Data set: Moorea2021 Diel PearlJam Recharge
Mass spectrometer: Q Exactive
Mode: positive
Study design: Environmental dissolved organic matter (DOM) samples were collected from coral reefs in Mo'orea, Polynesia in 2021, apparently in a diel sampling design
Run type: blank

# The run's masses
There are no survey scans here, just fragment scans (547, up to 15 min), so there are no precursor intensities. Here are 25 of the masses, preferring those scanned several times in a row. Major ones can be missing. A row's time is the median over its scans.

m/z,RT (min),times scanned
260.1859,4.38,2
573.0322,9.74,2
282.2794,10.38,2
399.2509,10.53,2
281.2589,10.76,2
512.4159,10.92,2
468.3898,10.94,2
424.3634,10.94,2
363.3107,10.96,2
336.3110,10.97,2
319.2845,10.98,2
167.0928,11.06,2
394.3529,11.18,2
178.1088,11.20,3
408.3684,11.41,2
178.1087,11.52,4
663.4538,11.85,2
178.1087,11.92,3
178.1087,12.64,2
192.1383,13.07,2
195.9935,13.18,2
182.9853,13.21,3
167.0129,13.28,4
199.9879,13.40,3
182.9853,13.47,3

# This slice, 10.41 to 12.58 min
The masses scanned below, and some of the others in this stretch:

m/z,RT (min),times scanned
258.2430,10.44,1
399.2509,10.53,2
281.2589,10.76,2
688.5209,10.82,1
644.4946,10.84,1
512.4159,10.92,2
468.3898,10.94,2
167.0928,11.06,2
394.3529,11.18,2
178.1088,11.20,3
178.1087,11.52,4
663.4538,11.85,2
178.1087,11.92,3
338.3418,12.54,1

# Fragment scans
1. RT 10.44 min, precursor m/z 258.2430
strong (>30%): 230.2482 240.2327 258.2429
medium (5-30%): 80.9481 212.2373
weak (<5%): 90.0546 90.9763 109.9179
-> Likely formula C15H31NO2 ([M+H]+, ion C15H32NO2+).
Assigned peaks: 212.2373: C14H30N+ loss of CH2O2; 230.2482: C14H32NO+ loss of CO; 240.2327: C15H30NO+ loss of H2O; 258.2429: C15H32NO2+ precursor

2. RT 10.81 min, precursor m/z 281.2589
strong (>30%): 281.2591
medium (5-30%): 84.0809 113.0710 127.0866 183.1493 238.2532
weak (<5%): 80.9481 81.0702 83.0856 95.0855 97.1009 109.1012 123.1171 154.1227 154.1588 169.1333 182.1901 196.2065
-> Ion formula C17H33N2O+; adduct and structure open.
Assigned peaks: 81.0702: C6H9+; 83.0856: C6H11+ loss of C11H22N2O; 84.0809: C5H10N+ loss of C12H23NO; 95.0855: C7H11+ loss of C10H22N2O; 97.1009: C7H13+ loss of C10H20N2O; 109.1012: C8H13+ loss of C9H20N2O; 113.0710: C5H9N2O+ loss of C12H24; 123.1171: C9H15+ loss of C8H18N2O; 127.0866: C6H11N2O+ loss of C11H22; 154.1227: C9H16NO+ loss of C8H17N; 154.1588: C10H20N+ loss of C7H13NO; 169.1333: C9H17N2O+ loss of C8H16; 182.1901: C12H24N+ loss of C5H9NO; 183.1493: C10H19N2O+ loss of C7H14; 196.2065: C13H26N+ loss of C4H7NO; 238.2532: C16H32N+ loss of HNCO; 281.2591: C17H33N2O+ precursor

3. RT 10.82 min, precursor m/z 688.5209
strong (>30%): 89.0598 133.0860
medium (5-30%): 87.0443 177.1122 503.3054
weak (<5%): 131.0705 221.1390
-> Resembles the [M+NH4]+ spectrum of Polidocanol (CCCCCCCCCCCCOCCOCCOCCOCCOCCOCCOCCOCCOCCO, m/z 600.4681); the precursor differs by +C4H8O2. Ion C34H74NO12+, neutral C34H70O12. The formula is firmer than the structure.
Assigned peaks: 87.0443: C4H7O2+; 89.0598: C4H9O2+; 131.0705: C6H11O3+; 133.0860: C6H13O3+; 177.1122: C8H17O4+; 221.1390: C10H21O5+; 503.3054: C22H47O12+ loss of C12H27N

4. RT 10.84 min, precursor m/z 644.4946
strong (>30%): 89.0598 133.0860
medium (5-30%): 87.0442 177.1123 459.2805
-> Likely formula C32H66O11 ([M+NH4]+, ion C32H70NO11+). Likely class: Organooxygen compounds.
Assigned peaks: 87.0442: C4H7O2+; 89.0598: C4H9O2+; 133.0860: C6H13O3+; 177.1123: C8H17O4+; 459.2805: C20H43O11+ loss of C12H27N
Possible structures for C32H66O11 [M+NH4]+ (probability): CCCCCCCCCCCCOCCOCCOCCOCCOCCOCCOCCOCCOCCOCCO, p=37%; CC(C)CC(C)CC(CC(C)C)OCCOCCOCCOCCOCCOCCOCCOCCOCCOCCO, p=6%; CCCCCCCCCCC(C)OCCOCCOCCOCCOCCOCCOCCOCCOCCOCCO (in silico), p=4%; not listed, p=53%

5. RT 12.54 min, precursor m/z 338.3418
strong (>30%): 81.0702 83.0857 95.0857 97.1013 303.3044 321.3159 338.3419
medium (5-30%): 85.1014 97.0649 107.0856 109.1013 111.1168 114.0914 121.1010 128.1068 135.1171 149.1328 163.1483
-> Likely formula C22H43NO ([M+H]+, ion C22H44NO+). Likely class: Fatty Acyls.
Assigned peaks: 81.0702: C6H9+; 83.0857: C6H11+; 85.1014: C6H13+; 95.0857: C7H11+; 97.0649: C6H9O+; 97.1013: C7H13+; 107.0856: C8H11+; 109.1013: C8H13+; 111.1168: C8H15+; 114.0914: C6H12NO+; 121.1010: C9H13+; 128.1068: C7H14NO+; 135.1171: C10H15+; 149.1328: C11H17+; 163.1483: C12H19+; 303.3044: C22H39+ loss of H2O + NH3; 321.3159: C22H41O+ loss of NH3; 338.3419: C22H44NO+ precursor

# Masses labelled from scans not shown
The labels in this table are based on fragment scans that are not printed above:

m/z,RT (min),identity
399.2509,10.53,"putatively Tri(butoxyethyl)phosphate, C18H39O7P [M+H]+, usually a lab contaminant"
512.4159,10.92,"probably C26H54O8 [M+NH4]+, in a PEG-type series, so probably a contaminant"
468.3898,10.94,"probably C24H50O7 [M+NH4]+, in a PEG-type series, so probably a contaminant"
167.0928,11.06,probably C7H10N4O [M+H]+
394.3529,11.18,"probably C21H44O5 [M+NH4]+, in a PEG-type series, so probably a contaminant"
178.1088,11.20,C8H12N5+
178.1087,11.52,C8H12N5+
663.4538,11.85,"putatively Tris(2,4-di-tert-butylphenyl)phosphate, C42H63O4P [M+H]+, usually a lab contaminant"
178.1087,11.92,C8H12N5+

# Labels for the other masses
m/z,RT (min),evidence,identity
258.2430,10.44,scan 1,probably C15H31NO2 [M+H]+
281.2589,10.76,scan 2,C17H33N2O+
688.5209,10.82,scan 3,"probably C34H70O12 [M+NH4]+, in a PEG-type series, so probably a contaminant"
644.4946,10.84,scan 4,"probably C32H66O11 [M+NH4]+, in a PEG-type series, so probably a contaminant"
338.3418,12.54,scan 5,probably C22H43NO [M+H]+